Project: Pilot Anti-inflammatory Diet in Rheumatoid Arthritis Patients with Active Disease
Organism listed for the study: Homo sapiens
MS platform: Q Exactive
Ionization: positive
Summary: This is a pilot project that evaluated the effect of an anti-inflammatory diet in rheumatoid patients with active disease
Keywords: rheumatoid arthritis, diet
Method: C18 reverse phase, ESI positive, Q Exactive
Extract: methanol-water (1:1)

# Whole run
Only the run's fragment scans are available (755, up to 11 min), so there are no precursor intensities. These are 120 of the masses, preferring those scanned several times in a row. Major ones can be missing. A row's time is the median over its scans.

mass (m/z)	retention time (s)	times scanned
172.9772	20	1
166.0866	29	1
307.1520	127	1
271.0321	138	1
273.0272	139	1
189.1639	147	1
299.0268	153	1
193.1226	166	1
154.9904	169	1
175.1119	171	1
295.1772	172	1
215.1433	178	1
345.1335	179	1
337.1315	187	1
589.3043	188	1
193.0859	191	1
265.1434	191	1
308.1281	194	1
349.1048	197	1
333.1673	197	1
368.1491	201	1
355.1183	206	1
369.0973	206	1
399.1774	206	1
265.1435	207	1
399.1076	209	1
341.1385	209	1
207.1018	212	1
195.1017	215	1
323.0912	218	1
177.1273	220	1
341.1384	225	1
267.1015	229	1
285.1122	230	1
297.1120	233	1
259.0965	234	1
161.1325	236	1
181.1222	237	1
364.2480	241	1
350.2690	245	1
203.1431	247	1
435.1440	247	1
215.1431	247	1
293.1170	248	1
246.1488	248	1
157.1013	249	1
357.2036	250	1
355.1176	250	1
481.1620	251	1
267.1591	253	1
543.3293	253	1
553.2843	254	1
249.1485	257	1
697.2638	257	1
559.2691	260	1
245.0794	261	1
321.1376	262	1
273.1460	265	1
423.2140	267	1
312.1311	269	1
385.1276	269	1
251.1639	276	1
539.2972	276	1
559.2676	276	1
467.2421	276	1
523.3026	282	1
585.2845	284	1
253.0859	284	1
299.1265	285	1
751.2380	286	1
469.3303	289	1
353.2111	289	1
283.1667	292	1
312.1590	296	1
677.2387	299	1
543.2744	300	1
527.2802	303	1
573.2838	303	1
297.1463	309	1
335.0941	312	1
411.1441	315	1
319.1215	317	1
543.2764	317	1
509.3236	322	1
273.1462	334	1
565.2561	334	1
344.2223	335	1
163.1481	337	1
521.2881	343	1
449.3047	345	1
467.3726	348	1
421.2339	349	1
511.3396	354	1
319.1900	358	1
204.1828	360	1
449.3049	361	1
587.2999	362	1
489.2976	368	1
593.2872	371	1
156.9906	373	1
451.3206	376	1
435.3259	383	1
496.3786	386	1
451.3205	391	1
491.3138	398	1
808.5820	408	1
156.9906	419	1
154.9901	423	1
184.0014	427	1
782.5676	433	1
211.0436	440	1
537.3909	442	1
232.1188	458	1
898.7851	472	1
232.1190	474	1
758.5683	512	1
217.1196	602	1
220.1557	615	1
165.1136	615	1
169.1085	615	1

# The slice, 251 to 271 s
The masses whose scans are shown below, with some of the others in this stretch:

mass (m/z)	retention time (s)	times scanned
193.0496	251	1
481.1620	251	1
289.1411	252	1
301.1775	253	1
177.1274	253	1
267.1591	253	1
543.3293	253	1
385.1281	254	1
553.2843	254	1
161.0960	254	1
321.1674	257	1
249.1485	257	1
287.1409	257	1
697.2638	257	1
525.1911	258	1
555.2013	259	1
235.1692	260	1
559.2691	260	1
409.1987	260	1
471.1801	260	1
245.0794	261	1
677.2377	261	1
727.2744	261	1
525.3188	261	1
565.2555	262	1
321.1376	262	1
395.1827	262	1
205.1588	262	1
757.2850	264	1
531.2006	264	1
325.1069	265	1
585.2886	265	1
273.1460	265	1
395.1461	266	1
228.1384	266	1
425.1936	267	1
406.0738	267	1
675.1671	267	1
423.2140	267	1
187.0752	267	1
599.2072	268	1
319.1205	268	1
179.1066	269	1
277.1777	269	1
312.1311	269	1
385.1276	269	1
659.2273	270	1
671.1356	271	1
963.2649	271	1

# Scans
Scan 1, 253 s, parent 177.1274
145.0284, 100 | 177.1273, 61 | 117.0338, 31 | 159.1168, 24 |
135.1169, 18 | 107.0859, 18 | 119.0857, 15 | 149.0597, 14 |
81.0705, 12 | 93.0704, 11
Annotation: Ion formula C12H17O+; adduct and structure open.

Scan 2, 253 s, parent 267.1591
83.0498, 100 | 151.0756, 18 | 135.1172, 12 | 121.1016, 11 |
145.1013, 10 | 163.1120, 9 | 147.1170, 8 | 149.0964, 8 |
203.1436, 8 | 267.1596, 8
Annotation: Ion formula C15H23O4+; adduct and structure open. Confidence 1.00.
Fragment ions:
  267.1596 = precursor
  203.1436 = C14H19O+ (loss of CH2O2 + H2O)
  163.1120 = C11H15O+
  151.0756 = C9H11O2+
  149.0964 = C10H13O+
  147.1170 = C11H15+
  145.1013 = C11H13+
  135.1172 = C10H15+
  121.1016 = C9H13+
  83.0498 = C5H7O+

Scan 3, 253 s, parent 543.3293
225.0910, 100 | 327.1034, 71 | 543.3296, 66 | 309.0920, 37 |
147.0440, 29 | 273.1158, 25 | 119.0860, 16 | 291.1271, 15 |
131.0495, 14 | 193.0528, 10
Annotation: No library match. No confident formula. Small ions: 119.0860 C9H11+.

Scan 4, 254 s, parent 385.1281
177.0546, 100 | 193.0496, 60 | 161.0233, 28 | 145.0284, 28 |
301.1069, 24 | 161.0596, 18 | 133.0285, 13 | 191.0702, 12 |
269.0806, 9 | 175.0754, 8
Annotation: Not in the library, but it fragments like a known compound (COc1ccc(C=CC(=O)CC(=O)C=Cc2cccc(O)c2OC)cc1O) offset by +15.9949 = +O. That gives C21H20O7 ([M+H]+). The scaffold is a hypothesis.
Fragment ions:
  301.1069 = C17H17O5+ (loss of C4H4O2)
  269.0806 = C16H13O4+
  193.0496 = C10H9O4+
  191.0702 = C11H11O3+
  177.0546 = C10H9O3+
  175.0754 = C11H11O2+
  161.0596 = C10H9O2+
  161.0233 = C9H5O3+
  145.0284 = C9H5O2+
  133.0285 = C8H5O2+

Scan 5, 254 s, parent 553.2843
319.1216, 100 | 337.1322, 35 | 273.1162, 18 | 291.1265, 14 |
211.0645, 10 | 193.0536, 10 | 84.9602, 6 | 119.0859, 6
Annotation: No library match. Candidate ion formulas, none certain: C30H41N4O4S+, score 0.08. Small ions: 119.0859 C9H11+.

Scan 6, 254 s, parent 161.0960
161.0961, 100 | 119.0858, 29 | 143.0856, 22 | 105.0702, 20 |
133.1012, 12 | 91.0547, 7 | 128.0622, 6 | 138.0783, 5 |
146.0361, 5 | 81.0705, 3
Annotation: Ion formula C11H13O+; adduct and structure open. Confidence 1.00.
Fragment ions:
  161.0961 = precursor
  143.0856 = C11H11+ (loss of H2O)
  133.1012 = C10H13+ (loss of CO)
  128.0622 = C10H8+•
  119.0858 = C9H11+ (loss of C2H2O)
  105.0702 = C8H9+ (loss of C3H4O)
  91.0547 = C7H7+ (loss of C4H6O)
  81.0705 = C6H9+ (loss of C5H4O)

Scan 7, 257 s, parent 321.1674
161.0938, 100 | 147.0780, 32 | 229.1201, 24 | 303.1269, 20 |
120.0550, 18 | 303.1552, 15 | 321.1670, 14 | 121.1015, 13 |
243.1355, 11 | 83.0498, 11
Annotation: Ion formula probably C16H26NaO5+. Confidence 0.57.
Candidates for C16H26O5 [M+Na]+, with the chance of each:
  0.15 COC1C(=O)CCC(C)(O)C1(O)C1(C)OC1CC=C(C)C
  0.85 none of these
Fragment ions:
  321.1670 = precursor
  243.1355 = C14H20NaO2+ (loss of C2H6O3)
  229.1201 = C13H18NaO2+ (loss of C3H8O3)
  161.0938 = C9H14NaO+
  147.0780 = C8H12NaO+
  121.1015 = C9H13+
  83.0498 = C5H7O+

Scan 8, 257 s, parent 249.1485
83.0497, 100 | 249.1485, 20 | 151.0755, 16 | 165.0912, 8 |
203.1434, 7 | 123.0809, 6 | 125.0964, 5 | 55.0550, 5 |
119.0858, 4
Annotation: Ion formula C15H21O3+; adduct and structure open. Confidence 1.00.
Fragment ions:
  249.1485 = precursor
  203.1434 = C14H19O+ (loss of CH2O2)
  165.0912 = C10H13O2+ (loss of C5H8O)
  151.0755 = C9H11O2+ (loss of C6H10O)
  125.0964 = C8H13O+
  123.0809 = C8H11O+
  119.0858 = C9H11+
  83.0497 = C5H7O+
  55.0550 = C4H7+

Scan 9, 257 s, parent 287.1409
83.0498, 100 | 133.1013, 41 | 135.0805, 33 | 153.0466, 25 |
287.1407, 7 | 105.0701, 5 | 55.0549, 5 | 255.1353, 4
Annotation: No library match. Candidate ion formulas, none certain: C14H24O4P+, score 0.69. Top candidate: [M+H]+ of C14H23O4P. If C14H24O4P+: peaks explained: 135.0805 C9H11O+, 133.1013 C10H13+, 105.0701 C8H9+, 83.0498 C5H7O+, 55.0549 C4H7+.

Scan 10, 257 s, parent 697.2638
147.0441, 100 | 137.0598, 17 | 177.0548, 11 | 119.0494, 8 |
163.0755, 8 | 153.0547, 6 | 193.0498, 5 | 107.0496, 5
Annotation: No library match. Candidate ion formulas, none certain: C40H41O11+, score 0.58. Top candidate: [M+H]+ of C40H40O11. If C40H41O11+: fragment formulas: 193.0498 C10H9O4+, 177.0548 C10H9O3+, 163.0755 C10H11O2+, 153.0547 C8H9O3+, 147.0441 C9H7O2+, 137.0598 C8H9O2+, 119.0494 C8H7O+, 107.0496 C7H7O+.

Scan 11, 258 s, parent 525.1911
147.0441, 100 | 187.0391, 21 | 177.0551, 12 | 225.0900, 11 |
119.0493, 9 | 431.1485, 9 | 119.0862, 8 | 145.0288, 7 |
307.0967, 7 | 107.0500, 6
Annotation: Ion formula probably C32H29O7+. Confidence 0.55.
Fragment ions:
  431.1485 = C26H23O6+ (loss of C6H6O)
  307.0967 = C19H15O4+
  187.0391 = C11H7O3+
  177.0551 = C10H9O3+
  147.0441 = C9H7O2+
  145.0288 = C9H5O2+
  119.0862 = C9H11+
  119.0493 = C8H7O+
  107.0500 = C7H7O+

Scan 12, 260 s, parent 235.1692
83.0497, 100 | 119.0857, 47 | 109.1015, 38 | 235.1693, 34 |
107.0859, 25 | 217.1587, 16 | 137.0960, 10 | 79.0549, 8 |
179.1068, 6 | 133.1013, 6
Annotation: Ion formula C15H23O2+; adduct and structure open. Confidence 1.00. Class: Prenol lipids.
Fragment ions:
  235.1693 = precursor
  217.1587 = C15H21O+ (loss of H2O)
  179.1068 = C11H15O2+ (loss of C4H8)
  137.0960 = C9H13O+ (loss of C6H10O)
  133.1013 = C10H13+
  119.0857 = C9H11+
  109.1015 = C8H13+
  107.0859 = C8H11+
  83.0497 = C5H7O+
  79.0549 = C6H7+

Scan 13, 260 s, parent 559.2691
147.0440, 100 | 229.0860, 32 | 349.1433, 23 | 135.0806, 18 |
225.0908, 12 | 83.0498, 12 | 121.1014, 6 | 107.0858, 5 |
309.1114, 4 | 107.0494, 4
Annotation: Ion formula probably C34H39O7+. Confidence 0.80.
Fragment ions:
  349.1433 = C22H21O4+
  229.0860 = C14H13O3+
  225.0908 = C15H13O2+
  147.0440 = C9H7O2+
  135.0806 = C9H11O+
  121.1014 = C9H13+
  107.0858 = C8H11+
  107.0494 = C7H7O+
  83.0498 = C5H7O+

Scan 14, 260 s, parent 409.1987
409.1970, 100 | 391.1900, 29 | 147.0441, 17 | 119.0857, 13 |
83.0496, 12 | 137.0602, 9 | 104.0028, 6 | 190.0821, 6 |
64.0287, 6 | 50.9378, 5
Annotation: Ion formula probably C23H30NaO5+. Confidence 0.62.
Candidates for C23H30O5 [M+Na]+, with the chance of each:
  0.30 17-phenyl trinor Prostaglandin E2, O=C(O)CCCC=CCC1C(=O)CC(O)C1C=CC(O)CCc1ccccc1
  0.70 none of these
Fragment ions:
  409.1970 = precursor
  391.1900 = C23H28NaO4+ (loss of H2O)
  147.0441 = C9H7O2+
  137.0602 = C8H9O2+
  119.0857 = C9H11+
  83.0496 = C5H7O+

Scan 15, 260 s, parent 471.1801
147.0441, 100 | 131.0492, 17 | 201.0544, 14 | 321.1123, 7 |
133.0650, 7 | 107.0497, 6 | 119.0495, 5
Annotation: Ion formula probably C29H27O6+. Confidence 0.73.
Fragment ions:
  321.1123 = C20H17O4+
  201.0544 = C12H9O3+
  147.0441 = C9H7O2+
  133.0650 = C9H9O+
  131.0492 = C9H7O+
  119.0495 = C8H7O+
  107.0497 = C7H7O+

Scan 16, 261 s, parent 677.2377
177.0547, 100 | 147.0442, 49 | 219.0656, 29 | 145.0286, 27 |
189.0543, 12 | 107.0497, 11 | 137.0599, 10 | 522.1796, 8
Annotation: Ion formula C40H37O10+; adduct and structure open. Confidence 0.93.
Fragment ions:
  219.0656 = C12H11O4+
  189.0543 = C11H9O3+
  177.0547 = C10H9O3+
  147.0442 = C9H7O2+
  145.0286 = C9H5O2+
  137.0599 = C8H9O2+
  107.0497 = C7H7O+

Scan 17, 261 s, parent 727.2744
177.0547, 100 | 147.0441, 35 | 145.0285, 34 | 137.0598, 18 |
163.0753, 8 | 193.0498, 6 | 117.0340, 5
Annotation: Ion formula C41H43O12+; adduct and structure open. Confidence 0.99. Class: Dibenzylbutane lignans.
Fragment ions:
  193.0498 = C10H9O4+
  177.0547 = C10H9O3+
  163.0753 = C10H11O2+
  147.0441 = C9H7O2+
  145.0285 = C9H5O2+
  137.0598 = C8H9O2+
  117.0340 = C8H5O+

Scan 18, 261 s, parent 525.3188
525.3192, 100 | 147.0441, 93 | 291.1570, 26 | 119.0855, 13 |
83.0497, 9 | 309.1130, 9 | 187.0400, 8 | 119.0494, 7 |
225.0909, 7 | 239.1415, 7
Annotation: C30H46NaO6+; most likely C30H46O6 as [M+Na]+. No structure assigned. Confidence 0.90.
Fragment ions:
  525.3192 = precursor
  291.1570 = C15H24NaO4+
  239.1415 = C15H20NaO+
  225.0909 = C15H13O2+
  187.0400 = C11H7O3+
  147.0441 = C9H7O2+
  119.0855 = C9H11+
  119.0494 = C8H7O+
  83.0497 = C5H7O+

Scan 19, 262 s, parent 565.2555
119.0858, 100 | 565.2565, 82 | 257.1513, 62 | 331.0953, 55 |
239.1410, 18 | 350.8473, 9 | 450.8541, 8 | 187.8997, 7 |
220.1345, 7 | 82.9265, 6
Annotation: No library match. Candidate ion formulas, none certain: C34H38NaO6+, score 0.10. Small ions: 119.0858 C9H11+.

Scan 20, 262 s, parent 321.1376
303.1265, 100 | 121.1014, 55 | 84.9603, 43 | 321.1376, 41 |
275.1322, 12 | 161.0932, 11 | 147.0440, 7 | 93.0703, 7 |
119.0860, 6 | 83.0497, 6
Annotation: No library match. No confident formula. Neutral losses: H2O to 303.1265, CH2O2 to 275.1322. Small ions: 121.1014 C9H13+, 119.0860 C9H11+, 93.0703 C7H9+, 83.0497 C5H7O+.

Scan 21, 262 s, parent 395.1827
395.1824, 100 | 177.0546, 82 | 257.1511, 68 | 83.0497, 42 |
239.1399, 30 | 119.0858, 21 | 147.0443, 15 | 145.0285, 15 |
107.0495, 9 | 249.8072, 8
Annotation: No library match. Candidate ion formulas, none certain: C19H27N2O7+, score 0.10. Small ions: 119.0858 C9H11+, 107.0495 C7H7O+, 83.0497 C5H7O+.

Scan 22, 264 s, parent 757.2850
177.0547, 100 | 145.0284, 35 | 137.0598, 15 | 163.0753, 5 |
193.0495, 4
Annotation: Ion formula C42H45O13+; adduct and structure open. Confidence 0.97. Class: Dibenzylbutane lignans.
Fragment ions:
  193.0495 = C10H9O4+
  177.0547 = C10H9O3+
  163.0753 = C10H11O2+
  145.0284 = C9H5O2+
  137.0598 = C8H9O2+

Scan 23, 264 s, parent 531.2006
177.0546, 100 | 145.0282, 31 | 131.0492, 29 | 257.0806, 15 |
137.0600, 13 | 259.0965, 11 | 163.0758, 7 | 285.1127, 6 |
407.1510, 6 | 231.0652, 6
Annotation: C31H31O8+; most likely C31H30O8 as [M+H]+. No structure assigned. Confidence 0.72.
Fragment ions:
  407.1510 = C24H23O6+
  285.1127 = C17H17O4+
  259.0965 = C15H15O4+
  257.0806 = C15H13O4+
  231.0652 = C13H11O4+
  177.0546 = C10H9O3+
  163.0758 = C10H11O2+
  145.0282 = C9H5O2+
  137.0600 = C8H9O2+
  131.0492 = C9H7O+

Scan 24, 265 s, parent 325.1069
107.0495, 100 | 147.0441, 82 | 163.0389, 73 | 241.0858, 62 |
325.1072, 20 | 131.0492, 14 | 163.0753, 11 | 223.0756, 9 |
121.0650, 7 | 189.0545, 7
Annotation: [M+H]+ of C19H16O5; a weak lead is O=C(C=Cc1ccc(O)cc1)CC(=O)C=Cc1ccc(O)c(O)c1 or something close to it. Confidence 0.52.
Candidates for C19H16O5 [M+H]+, with the chance of each:
  0.32 O=C(C=Cc1ccc(O)cc1)CC(=O)C=Cc1ccc(O)c(O)c1
  0.06 O=C(C=Cc1ccccc1O)C=C(O)C=Cc1ccc(O)c(O)c1
  0.04 O=C(C=Cc1ccc(O)cc1)CC(=O)C=Cc1c(O)cccc1O
  0.58 none of these
Fragment ions:
  325.1072 = precursor
  241.0858 = C15H13O3+ (loss of C4H4O2)
  223.0756 = C15H11O2+
  189.0545 = C11H9O3+
  163.0753 = C10H11O2+
  163.0389 = C9H7O3+
  147.0441 = C9H7O2+
  131.0492 = C9H7O+
  121.0650 = C8H9O+
  107.0495 = C7H7O+

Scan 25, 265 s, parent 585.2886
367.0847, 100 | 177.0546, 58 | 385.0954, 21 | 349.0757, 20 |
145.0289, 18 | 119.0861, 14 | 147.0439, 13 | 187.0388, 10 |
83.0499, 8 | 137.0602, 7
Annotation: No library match. No confident formula. Small ions: 137.0602 C8H9O2+, 119.0861 C9H11+, 83.0499 C5H7O+.

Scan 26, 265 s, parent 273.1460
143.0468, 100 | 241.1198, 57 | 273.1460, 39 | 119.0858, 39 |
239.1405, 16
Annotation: Ion formula probably C15H22NaO3+. Confidence 0.87.
Fragment ions:
  273.1460 = precursor
  241.1198 = C14H18NaO2+ (loss of CH4O)
  143.0468 = C8H8NaO+
  119.0858 = C9H11+

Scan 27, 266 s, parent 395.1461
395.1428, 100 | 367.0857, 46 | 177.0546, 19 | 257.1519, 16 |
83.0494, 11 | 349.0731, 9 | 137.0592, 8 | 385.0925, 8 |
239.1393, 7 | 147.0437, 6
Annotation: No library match. No confident formula. Small ions: 83.0494 C5H7O+.

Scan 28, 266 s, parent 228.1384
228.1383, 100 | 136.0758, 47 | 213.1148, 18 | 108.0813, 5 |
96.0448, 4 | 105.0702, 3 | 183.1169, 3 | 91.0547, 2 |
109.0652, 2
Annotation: Ion formula C15H18NO+; adduct and structure open. Confidence 0.98.
Fragment ions:
  228.1383 = precursor
  213.1148 = C14H15NO+•
  183.1169 = C14H15+ (loss of CH3NO)
  136.0758 = C8H10NO+ (loss of C7H8)
  109.0652 = C7H9O+
  108.0813 = C7H10N+
  105.0702 = C8H9+
  96.0448 = C5H6NO+
  91.0547 = C7H7+

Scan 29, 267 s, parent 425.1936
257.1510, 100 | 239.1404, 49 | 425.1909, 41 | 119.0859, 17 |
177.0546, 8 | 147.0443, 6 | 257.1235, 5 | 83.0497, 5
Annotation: Ion formula probably C23H30NaO6+. Confidence 0.86.
Fragment ions:
  425.1909 = precursor
  257.1510 = C15H22NaO2+
  239.1404 = C15H20NaO+
  177.0546 = C10H9O3+
  147.0443 = C9H7O2+
  119.0859 = C9H11+
  83.0497 = C5H7O+

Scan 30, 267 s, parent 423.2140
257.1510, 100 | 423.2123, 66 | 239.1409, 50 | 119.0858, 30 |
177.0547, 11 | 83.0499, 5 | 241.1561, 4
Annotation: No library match. Candidate ion formulas, none certain: C19H36O8P+, score 0.54; C24H32NaO5+, score 0.24. Top candidate: [M+H]+ of C19H35O8P. If C19H36O8P+: assigned product ions: 257.1510 C10H26O5P+, 241.1561 C10H26O4P+, 239.1409 C10H24O4P+, 177.0547 C10H9O3+, 119.0858 C9H11+, 83.0499 C5H7O+.

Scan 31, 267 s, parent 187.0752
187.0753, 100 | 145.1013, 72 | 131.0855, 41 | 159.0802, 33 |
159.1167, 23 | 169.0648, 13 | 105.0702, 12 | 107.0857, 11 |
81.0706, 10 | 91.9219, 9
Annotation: Ion formula C12H11O2+; adduct and structure open.

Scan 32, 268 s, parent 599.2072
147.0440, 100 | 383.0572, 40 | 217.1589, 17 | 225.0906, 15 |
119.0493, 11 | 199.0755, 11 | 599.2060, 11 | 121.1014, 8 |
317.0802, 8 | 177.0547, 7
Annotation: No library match. Candidate ion formulas, none certain: C38H31O7+, score 0.52. Top candidate: [M+H]+ of C38H30O7. If C38H31O7+: assigned product ions: 317.0802 C20H13O4+, 225.0906 C15H13O2+, 199.0755 C13H11O2+, 177.0547 C10H9O3+, 147.0440 C9H7O2+, 121.1014 C9H13+, 119.0493 C8H7O+.

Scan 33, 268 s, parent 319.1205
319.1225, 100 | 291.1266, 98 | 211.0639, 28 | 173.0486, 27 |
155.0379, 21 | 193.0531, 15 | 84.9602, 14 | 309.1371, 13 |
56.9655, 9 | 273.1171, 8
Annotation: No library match. Candidate ion formulas, none certain: C17H20ClN2O2+, score 0.77. Top candidate: [M+H]+ of C17H19ClN2O2. If C17H20ClN2O2+: fragments: 291.1266 C16H20ClN2O+, 211.0639 C10H12ClN2O+, 193.0531 C10H10ClN2+, 173.0486 C7H10ClN2O+, 155.0379 C7H8ClN2+. Neutral losses: CO to 291.1266.

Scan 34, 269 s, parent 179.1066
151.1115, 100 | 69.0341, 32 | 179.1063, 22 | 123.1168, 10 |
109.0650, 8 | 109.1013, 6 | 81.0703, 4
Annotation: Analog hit: Geranic acid | CC(C)=CCCC(C)=CC(=O)O | [M+H-H2O]+ | delta +27.9949 | +CO. That gives C11H15O2+. The scaffold is a hypothesis.
Fragment ions:
  179.1063 = precursor
  151.1115 = C10H15O+ (loss of CO)
  123.1168 = C9H15+ (loss of C2O2)
  109.1013 = C8H13+ (loss of C3H2O2)
  109.0650 = C7H9O+ (loss of C4H6O)
  81.0703 = C6H9+ (loss of C5H6O2)
  69.0341 = C4H5O+

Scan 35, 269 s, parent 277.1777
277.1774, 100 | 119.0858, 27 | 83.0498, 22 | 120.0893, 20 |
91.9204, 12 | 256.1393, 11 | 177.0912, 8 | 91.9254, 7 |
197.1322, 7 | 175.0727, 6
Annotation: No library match. No confident formula. Small ions: 83.0498 C5H7O+.

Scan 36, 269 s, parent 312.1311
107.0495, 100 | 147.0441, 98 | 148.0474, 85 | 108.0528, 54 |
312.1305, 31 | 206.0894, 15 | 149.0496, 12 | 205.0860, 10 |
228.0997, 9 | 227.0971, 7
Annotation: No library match. No confident formula. Small ions: 107.0495 C7H7O+.

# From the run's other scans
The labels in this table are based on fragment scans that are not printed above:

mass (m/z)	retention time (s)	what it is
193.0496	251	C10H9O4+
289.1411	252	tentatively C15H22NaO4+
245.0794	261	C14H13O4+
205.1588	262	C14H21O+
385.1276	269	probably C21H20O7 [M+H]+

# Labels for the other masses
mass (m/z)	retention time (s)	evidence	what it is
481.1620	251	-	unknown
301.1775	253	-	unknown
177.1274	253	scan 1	probably C12H17O+
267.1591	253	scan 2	C15H23O4+
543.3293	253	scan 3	unknown
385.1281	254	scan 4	probably C21H20O7 [M+H]+
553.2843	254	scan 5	unknown
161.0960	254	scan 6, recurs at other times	C11H13O+ (perhaps background, or a peak's tail)
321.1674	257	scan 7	tentatively C16H26NaO5+
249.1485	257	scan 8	C15H21O3+
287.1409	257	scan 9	unknown
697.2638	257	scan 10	unknown
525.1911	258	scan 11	tentatively C32H29O7+
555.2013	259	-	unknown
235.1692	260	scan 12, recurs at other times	C15H23O2+ (perhaps background, or a peak's tail)
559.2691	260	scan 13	tentatively C34H39O7+
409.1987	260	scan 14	tentatively C23H30NaO5+
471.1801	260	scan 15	tentatively C29H27O6+
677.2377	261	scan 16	C40H37O10+
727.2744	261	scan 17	C41H43O12+
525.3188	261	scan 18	probably C30H46O6 [M+Na]+
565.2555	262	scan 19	unknown
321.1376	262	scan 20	unknown
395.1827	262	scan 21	unknown
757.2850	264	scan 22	C42H45O13+
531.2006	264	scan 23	probably C31H30O8 [M+H]+
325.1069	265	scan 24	tentatively O=C(C=Cc1ccc(O)cc1)CC(=O)C=Cc1ccc(O)c(O)c1 or an isomer, C19H16O5 [M+H]+
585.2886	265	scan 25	unknown
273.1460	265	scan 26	tentatively C15H22NaO3+
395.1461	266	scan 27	unknown
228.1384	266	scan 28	C15H18NO+
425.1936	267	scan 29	tentatively C23H30NaO6+
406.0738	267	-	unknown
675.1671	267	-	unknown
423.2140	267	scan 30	unknown
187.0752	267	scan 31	probably C12H11O2+
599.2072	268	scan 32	unknown
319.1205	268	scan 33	unknown
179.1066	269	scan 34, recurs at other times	C11H15O2+ (perhaps background, or a peak's tail)
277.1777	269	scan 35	unknown
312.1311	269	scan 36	unknown
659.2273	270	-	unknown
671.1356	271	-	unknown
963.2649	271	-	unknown